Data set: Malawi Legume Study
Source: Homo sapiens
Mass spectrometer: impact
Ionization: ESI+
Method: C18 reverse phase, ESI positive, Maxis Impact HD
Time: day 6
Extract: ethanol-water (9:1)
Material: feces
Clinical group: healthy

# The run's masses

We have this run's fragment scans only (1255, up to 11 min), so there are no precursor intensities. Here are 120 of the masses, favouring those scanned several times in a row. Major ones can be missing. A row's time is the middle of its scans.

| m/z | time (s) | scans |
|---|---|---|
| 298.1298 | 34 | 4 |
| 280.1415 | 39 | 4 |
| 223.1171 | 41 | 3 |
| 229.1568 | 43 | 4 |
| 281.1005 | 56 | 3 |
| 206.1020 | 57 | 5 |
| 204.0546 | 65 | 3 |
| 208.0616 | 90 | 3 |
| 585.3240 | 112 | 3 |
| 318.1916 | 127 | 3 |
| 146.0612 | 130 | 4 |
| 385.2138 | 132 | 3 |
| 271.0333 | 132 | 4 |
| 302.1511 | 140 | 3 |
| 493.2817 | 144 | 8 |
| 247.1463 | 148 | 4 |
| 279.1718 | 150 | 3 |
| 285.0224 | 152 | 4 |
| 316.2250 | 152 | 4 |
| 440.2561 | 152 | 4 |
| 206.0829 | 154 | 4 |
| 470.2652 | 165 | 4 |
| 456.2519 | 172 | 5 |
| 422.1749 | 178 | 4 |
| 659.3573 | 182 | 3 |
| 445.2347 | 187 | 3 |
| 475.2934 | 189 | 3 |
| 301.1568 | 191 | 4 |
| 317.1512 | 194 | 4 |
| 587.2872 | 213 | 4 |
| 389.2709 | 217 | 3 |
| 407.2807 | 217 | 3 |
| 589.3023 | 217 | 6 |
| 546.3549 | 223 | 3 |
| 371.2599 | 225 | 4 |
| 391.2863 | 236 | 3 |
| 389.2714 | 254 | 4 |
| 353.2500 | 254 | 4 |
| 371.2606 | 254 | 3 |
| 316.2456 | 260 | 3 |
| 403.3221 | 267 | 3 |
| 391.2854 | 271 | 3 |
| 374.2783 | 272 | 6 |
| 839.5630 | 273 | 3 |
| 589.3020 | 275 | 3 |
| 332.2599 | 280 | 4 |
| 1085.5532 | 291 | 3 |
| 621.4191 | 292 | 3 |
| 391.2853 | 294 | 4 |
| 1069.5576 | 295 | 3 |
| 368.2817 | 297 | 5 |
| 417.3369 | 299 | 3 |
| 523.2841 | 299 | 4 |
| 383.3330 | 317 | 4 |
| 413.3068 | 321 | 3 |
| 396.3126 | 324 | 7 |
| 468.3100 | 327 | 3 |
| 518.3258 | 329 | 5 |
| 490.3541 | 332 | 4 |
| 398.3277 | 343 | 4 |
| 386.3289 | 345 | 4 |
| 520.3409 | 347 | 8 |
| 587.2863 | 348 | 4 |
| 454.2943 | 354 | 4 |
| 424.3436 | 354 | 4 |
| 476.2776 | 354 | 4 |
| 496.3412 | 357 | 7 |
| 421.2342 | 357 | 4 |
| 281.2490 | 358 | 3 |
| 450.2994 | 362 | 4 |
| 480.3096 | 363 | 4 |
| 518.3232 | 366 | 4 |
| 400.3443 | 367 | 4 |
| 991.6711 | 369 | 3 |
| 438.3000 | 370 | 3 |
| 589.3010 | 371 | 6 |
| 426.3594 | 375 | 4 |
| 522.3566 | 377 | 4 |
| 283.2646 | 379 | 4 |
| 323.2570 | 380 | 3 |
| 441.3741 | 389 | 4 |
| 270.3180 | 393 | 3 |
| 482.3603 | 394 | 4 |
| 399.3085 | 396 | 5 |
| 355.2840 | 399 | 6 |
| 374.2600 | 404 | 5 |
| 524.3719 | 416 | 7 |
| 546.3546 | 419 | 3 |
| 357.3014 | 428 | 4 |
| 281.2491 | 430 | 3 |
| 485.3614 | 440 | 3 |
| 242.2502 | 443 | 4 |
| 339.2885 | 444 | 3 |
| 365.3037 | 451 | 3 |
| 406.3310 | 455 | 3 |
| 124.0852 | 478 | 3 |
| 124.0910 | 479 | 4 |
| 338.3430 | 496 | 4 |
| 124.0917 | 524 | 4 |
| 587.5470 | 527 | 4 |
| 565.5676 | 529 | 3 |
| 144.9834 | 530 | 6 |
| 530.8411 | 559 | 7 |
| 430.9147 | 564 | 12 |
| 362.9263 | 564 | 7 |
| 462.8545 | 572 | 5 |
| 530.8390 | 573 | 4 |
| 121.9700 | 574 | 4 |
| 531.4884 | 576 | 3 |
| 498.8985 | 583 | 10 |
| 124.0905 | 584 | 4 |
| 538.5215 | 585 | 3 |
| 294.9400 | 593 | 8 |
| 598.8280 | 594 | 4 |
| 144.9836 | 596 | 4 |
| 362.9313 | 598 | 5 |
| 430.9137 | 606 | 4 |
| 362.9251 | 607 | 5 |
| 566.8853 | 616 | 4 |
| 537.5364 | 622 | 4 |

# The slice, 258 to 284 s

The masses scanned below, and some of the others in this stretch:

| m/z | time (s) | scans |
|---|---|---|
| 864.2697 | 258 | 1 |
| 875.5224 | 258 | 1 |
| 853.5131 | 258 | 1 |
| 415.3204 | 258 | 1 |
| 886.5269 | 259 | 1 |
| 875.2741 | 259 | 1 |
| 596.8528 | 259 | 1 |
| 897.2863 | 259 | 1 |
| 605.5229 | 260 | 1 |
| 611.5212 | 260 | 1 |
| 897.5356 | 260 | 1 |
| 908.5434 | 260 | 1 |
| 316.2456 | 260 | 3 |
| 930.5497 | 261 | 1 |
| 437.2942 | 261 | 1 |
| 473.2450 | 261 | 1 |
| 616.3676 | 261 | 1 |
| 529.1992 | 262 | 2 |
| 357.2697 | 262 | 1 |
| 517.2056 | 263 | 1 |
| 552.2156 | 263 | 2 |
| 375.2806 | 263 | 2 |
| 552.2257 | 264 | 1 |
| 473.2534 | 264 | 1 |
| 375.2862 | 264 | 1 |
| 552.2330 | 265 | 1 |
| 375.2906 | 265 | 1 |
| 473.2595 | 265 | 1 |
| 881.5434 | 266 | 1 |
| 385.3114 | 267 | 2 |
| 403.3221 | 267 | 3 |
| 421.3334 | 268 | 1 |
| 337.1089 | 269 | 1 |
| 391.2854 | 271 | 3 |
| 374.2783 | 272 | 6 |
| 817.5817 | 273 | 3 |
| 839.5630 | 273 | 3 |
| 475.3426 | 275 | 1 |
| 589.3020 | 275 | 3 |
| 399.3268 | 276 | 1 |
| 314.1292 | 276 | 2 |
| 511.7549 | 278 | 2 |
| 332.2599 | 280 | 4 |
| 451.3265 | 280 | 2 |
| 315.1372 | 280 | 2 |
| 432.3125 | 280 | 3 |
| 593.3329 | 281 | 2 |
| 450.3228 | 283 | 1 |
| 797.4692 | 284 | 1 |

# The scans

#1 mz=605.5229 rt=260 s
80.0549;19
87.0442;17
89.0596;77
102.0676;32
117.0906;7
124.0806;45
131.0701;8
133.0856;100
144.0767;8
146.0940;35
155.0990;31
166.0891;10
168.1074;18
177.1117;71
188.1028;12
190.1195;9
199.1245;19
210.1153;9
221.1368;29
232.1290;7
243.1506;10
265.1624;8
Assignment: By mass alone: 89.0596 C4H9O2+, 87.0442 C4H7O2+. Commonly read as 89.0596 (polyethylene glycol unit), though other structures fit.

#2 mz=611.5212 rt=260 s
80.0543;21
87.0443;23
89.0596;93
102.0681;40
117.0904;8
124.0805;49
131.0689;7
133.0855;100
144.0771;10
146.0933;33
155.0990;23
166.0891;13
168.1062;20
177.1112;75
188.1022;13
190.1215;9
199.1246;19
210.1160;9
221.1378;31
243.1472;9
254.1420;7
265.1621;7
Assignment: By mass alone: 89.0596 C4H9O2+, 87.0443 C4H7O2+. Commonly read as 89.0596 (polyethylene glycol unit), though other structures fit.

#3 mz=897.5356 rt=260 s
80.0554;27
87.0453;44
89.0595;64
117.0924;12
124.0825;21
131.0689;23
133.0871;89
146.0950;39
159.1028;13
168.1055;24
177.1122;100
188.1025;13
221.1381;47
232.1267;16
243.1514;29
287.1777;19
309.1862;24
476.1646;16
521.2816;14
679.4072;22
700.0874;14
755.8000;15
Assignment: By mass alone: 89.0595 C4H9O2+, 87.0453 C4H7O2+. Commonly read as 89.0595 (polyethylene glycol unit), though other structures fit.

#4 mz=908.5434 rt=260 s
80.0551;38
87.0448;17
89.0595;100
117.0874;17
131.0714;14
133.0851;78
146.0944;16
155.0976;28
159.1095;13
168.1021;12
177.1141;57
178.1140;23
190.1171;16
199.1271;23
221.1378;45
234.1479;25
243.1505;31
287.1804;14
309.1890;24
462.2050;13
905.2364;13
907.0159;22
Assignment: Best ion formula, uncertain: C48H78NO15+. A better scan would help confirm this. Estimated probability 0.77.
Peak assignments:
- 462.2050 C31H28NO3+
- 309.1890 C14H29O7+
- 287.1804 C22H23+
- 234.1479 C14H20NO2+
- 221.1378 C10H21O5+
- 168.1021 C9H14NO2+
- 133.0851 C6H13O3+
- 131.0714 C6H11O3+
- 89.0595 C4H9O2+
- 87.0448 C4H7O2+

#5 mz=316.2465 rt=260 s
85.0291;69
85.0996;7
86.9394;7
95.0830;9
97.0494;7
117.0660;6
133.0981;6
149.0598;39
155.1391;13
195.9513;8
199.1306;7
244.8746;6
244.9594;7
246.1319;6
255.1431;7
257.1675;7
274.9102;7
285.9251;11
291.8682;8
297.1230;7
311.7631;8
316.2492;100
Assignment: Best ion formula, uncertain: C17H34NO4+. Estimated probability 0.68.
Peak assignments:
- 316.2492 C17H34NO4+ (precursor)
- 149.0598 C9H9O2+
- 85.0996 C6H13+
- 85.0291 C4H5O2+

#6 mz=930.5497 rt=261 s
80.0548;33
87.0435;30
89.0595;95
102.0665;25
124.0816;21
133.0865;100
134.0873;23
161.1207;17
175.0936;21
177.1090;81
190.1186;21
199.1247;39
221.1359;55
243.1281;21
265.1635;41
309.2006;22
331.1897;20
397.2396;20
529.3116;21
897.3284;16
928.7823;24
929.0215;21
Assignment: Best ion formula, uncertain: C47H80NO17+. This ion alone may not settle the call. Estimated probability 0.71.
Peak assignments:
- 529.3116 C31H45O7+
- 331.1897 C20H27O4+
- 265.1635 C12H25O6+
- 133.0865 C6H13O3+
- 89.0595 C4H9O2+
- 87.0435 C4H7O2+

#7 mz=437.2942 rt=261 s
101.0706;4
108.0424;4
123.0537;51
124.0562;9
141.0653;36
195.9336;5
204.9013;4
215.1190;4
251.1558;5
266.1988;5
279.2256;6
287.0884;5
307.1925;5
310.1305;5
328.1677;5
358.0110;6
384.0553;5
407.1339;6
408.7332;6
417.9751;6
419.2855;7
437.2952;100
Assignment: Neutral losses: H2O to 419.2855. By mass alone: 101.0706 C4H9N2O+.

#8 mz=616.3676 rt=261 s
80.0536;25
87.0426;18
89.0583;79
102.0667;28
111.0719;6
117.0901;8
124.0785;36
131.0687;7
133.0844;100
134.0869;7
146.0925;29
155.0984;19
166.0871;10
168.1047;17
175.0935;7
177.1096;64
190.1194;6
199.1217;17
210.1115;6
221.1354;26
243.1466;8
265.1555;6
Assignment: By mass alone: 89.0583 C4H9O2+, 87.0426 C4H7O2+. Commonly read as 89.0583 (polyethylene glycol unit), though other structures fit.

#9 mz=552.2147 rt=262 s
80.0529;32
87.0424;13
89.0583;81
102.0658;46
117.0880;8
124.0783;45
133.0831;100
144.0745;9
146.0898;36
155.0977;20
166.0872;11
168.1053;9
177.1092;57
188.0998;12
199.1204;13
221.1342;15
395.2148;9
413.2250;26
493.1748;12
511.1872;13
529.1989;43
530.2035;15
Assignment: Best ion formula, uncertain: C26H34NO12+. This ion alone may not settle the call. Some main peaks are unassigned, so the spectrum may be mixed.

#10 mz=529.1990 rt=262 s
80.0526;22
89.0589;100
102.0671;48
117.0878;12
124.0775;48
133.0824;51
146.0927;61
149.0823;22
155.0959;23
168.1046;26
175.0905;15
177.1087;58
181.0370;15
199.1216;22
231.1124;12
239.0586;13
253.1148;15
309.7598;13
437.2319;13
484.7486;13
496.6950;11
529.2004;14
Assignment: By mass alone: 124.0775 C7H10NO+, 89.0589 C4H9O2+. Commonly read as 89.0589 (polyethylene glycol unit), though other structures fit.

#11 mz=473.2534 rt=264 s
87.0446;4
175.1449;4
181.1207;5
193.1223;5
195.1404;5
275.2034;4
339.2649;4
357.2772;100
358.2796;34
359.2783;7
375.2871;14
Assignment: Composition C24H41O7S+; not identified further. A better scan would help confirm this. Some main peaks are unassigned, so the spectrum may be mixed.

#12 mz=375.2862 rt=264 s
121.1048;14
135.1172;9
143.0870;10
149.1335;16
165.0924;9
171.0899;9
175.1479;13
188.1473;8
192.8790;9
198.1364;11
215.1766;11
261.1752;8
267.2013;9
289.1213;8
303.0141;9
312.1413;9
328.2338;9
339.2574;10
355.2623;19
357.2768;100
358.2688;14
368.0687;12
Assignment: Composition C24H39O3+; not identified further. A better scan would help confirm this. Estimated probability 0.96.
Peak assignments:
- 357.2768 C24H37O2+ (loss of H2O)
- 175.1479 C13H19+
- 165.0924 C10H13O2+
- 149.1335 C11H17+
- 143.0870 C11H11+
- 135.1172 C10H15+

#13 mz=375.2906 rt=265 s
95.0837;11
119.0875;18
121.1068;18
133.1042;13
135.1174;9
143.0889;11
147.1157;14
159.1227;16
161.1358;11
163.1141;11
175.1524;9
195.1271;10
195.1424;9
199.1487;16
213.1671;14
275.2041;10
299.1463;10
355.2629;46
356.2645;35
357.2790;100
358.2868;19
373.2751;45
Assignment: Composition C24H39O3+; not identified further.

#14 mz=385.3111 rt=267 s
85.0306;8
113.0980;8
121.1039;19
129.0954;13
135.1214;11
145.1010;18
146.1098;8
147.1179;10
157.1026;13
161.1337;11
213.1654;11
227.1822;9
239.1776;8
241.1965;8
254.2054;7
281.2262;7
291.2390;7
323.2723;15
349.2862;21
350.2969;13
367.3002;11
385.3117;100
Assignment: Best ion formula, uncertain: C26H41O2+. Estimated probability 0.57.
Peak assignments:
- 385.3117 C26H41O2+ (precursor)
- 367.3002 C26H39O+ (loss of H2O)
- 349.2862 C26H37+ (loss of 2 H2O)
- 323.2723 C24H35+ (loss of C2H6O2)
- 281.2262 C21H29+ (loss of C5H12O2)
- 241.1965 C18H25+ (loss of C8H16O2)
- 239.1776 C18H23+ (loss of C8H18O2)
- 213.1654 C16H21+ (loss of C10H20O2)
- 161.1337 C12H17+
- 157.1026 C12H13+
- 147.1179 C11H15+
- 145.1010 C11H13+

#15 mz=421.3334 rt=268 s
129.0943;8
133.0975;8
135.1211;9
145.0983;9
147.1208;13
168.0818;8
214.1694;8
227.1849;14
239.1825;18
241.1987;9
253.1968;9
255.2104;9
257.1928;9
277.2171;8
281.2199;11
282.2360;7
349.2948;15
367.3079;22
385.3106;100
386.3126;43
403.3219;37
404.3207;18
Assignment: Composition C26H45O4+; not identified further.

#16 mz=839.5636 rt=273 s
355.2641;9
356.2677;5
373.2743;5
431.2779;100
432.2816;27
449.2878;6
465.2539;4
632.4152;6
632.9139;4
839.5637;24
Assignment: Composition C48H80NaO10+; not identified further. Estimated probability 1.00.

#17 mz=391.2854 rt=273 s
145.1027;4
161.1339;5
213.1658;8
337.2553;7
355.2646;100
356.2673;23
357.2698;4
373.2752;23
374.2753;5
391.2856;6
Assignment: Composition C24H39O4+; not identified further. Estimated probability 1.00.
Peak assignments:
- 391.2856 C24H39O4+ (precursor)
- 373.2752 C24H37O3+ (loss of H2O)
- 355.2646 C24H35O2+ (loss of 2 H2O)
- 337.2553 C24H33O+ (loss of 3 H2O)
- 213.1658 C16H21+ (loss of C8H18O4)
- 161.1339 C12H17+
- 145.1027 C11H13+

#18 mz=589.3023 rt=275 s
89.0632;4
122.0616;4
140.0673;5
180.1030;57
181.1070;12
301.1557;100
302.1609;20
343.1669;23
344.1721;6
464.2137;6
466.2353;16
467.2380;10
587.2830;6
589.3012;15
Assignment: C33H41N4O6+; most likely C33H40N4O6 as [M+H]+. No structure assigned. Estimated probability 0.94.
Peak assignments:
- 589.3012 C33H41N4O6+ (precursor)
- 464.2137 C26H30N3O5+ (loss of C7H11NO)
- 180.1030 C10H14NO2+
- 122.0616 C7H8NO+
Possible structures for C33H40N4O6 [M+H]+ (probability):
- C=CC1=C(C)C(Cc2[nH]c(Cc3[nH]c(CC4NC(=O)C(C)=C4C=C)c(C)c3CCC(=O)O)c(CCC(=O)O)c2C)NC1=O, p=40%
- C=CC1=C(C)C(Cc2[nH]c(Cc3[nH]c(CC4NC(=O)C(C=C)=C4C)c(C)c3CCC(=O)O)c(CCC(=O)O)c2C)NC1=O (in silico), p=3%
- something else, p=57%

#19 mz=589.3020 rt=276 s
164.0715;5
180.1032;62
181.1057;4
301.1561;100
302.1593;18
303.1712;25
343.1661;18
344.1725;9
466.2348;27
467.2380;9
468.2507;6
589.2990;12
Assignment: C33H41N4O6+; most likely C33H40N4O6 as [M+H]+. No structure assigned. Estimated probability 0.98. Class: Tetrapyrroles and derivatives.
Peak assignments:
- 589.2990 C33H41N4O6+ (precursor)
- 180.1032 C10H14NO2+
- 164.0715 C9H10NO2+
Possible structures for C33H40N4O6 [M+H]+ (probability):
- C=CC1=C(C)C(Cc2[nH]c(Cc3[nH]c(CC4NC(=O)C(C)=C4C=C)c(C)c3CCC(=O)O)c(CCC(=O)O)c2C)NC1=O, p=40%
- C=CC1=C(C)C(Cc2[nH]c(Cc3[nH]c(CC4NC(=O)C(C=C)=C4C)c(C)c3CCC(=O)O)c(CCC(=O)O)c2C)NC1=O (in silico), p=3%
- something else, p=57%

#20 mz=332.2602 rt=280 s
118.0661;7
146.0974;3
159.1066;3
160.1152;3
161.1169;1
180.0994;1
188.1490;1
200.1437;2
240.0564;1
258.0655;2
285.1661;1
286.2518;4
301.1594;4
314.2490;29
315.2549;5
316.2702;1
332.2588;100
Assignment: Composition C21H34NO2+; not identified further. Estimated probability 0.95.
Peak assignments:
- 332.2588 C21H34NO2+ (precursor)
- 314.2490 C21H32NO+ (loss of H2O)
- 286.2518 C20H32N+ (loss of CH2O2)
- 200.1437 C14H18N+ (loss of C7H16O2)
- 146.0974 C10H12N+ (loss of C11H22O2)
- 118.0661 C8H8N+

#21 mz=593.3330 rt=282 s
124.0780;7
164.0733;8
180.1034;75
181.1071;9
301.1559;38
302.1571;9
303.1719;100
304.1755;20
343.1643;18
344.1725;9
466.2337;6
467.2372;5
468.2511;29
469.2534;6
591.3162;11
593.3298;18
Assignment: C33H45N4O6+; most likely C33H44N4O6 as [M+H]+. No structure assigned. Estimated probability 0.99.
Peak assignments:
- 593.3298 C33H45N4O6+ (precursor)
- 467.2372 C30H31N2O3+
- 180.1034 C10H14NO2+
Possible structures for C33H44N4O6 [M+H]+ (probability):
- Urobilinogen, CCC1=C(C)C(Cc2[nH]c(Cc3[nH]c(CC4NC(=O)C(C)=C4CC)c(C)c3CCC(=O)O)c(CCC(=O)O)c2C)NC1=O, p=47%
- CCC1=C(C)C(Cc2[nH]c(Cc3[nH]c(CC4NC(=O)C(CC)=C4C)c(C)c3CCC(=O)O)c(CCC(=O)O)c2C)NC1=O, p=14%
- something else, p=39%

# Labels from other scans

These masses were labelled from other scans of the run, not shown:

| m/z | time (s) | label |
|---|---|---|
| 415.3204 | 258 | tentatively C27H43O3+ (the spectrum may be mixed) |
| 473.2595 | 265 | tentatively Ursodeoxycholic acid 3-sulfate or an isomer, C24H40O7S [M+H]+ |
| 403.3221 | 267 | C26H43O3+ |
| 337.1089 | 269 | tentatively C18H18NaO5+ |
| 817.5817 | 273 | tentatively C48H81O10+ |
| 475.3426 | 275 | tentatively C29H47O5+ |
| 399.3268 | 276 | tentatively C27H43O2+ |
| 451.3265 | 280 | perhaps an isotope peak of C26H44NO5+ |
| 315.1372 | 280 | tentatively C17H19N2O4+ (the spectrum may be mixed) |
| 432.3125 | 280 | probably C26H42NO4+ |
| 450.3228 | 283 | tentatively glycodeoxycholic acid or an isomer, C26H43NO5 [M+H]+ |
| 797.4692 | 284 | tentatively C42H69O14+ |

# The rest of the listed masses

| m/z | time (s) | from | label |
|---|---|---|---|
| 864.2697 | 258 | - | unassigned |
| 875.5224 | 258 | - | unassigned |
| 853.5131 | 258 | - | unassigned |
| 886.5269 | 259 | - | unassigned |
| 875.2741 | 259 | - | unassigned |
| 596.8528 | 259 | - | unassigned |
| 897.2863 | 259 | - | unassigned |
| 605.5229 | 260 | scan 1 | unassigned |
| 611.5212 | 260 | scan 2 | unassigned |
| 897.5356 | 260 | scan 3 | unassigned |
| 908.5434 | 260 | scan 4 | tentatively C48H78NO15+ |
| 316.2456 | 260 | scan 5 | tentatively C17H34NO4+ |
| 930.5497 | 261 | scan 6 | tentatively C47H80NO17+ |
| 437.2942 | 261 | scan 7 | unassigned |
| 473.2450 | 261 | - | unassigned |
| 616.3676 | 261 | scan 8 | unassigned |
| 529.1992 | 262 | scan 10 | unassigned |
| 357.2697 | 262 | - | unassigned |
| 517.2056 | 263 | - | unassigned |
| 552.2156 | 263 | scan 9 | tentatively C26H34NO12+ (the spectrum may be mixed) |
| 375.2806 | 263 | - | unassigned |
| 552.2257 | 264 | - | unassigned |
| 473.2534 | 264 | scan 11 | probably C24H41O7S+ (the spectrum may be mixed) |
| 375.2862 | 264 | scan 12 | probably C24H39O3+ |
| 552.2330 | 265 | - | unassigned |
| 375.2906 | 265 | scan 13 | probably C24H39O3+ |
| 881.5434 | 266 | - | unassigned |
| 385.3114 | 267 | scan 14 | tentatively C26H41O2+ |
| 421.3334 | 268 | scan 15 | probably C26H45O4+ |
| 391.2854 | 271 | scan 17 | C24H39O4+ |
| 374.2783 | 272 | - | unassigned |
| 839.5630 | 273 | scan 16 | C48H80NaO10+ |
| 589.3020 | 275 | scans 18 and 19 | probably C33H40N4O6 [M+H]+ |
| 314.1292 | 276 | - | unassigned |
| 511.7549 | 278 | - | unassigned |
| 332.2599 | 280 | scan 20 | C21H34NO2+ |
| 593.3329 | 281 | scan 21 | probably C33H44N4O6 [M+H]+ |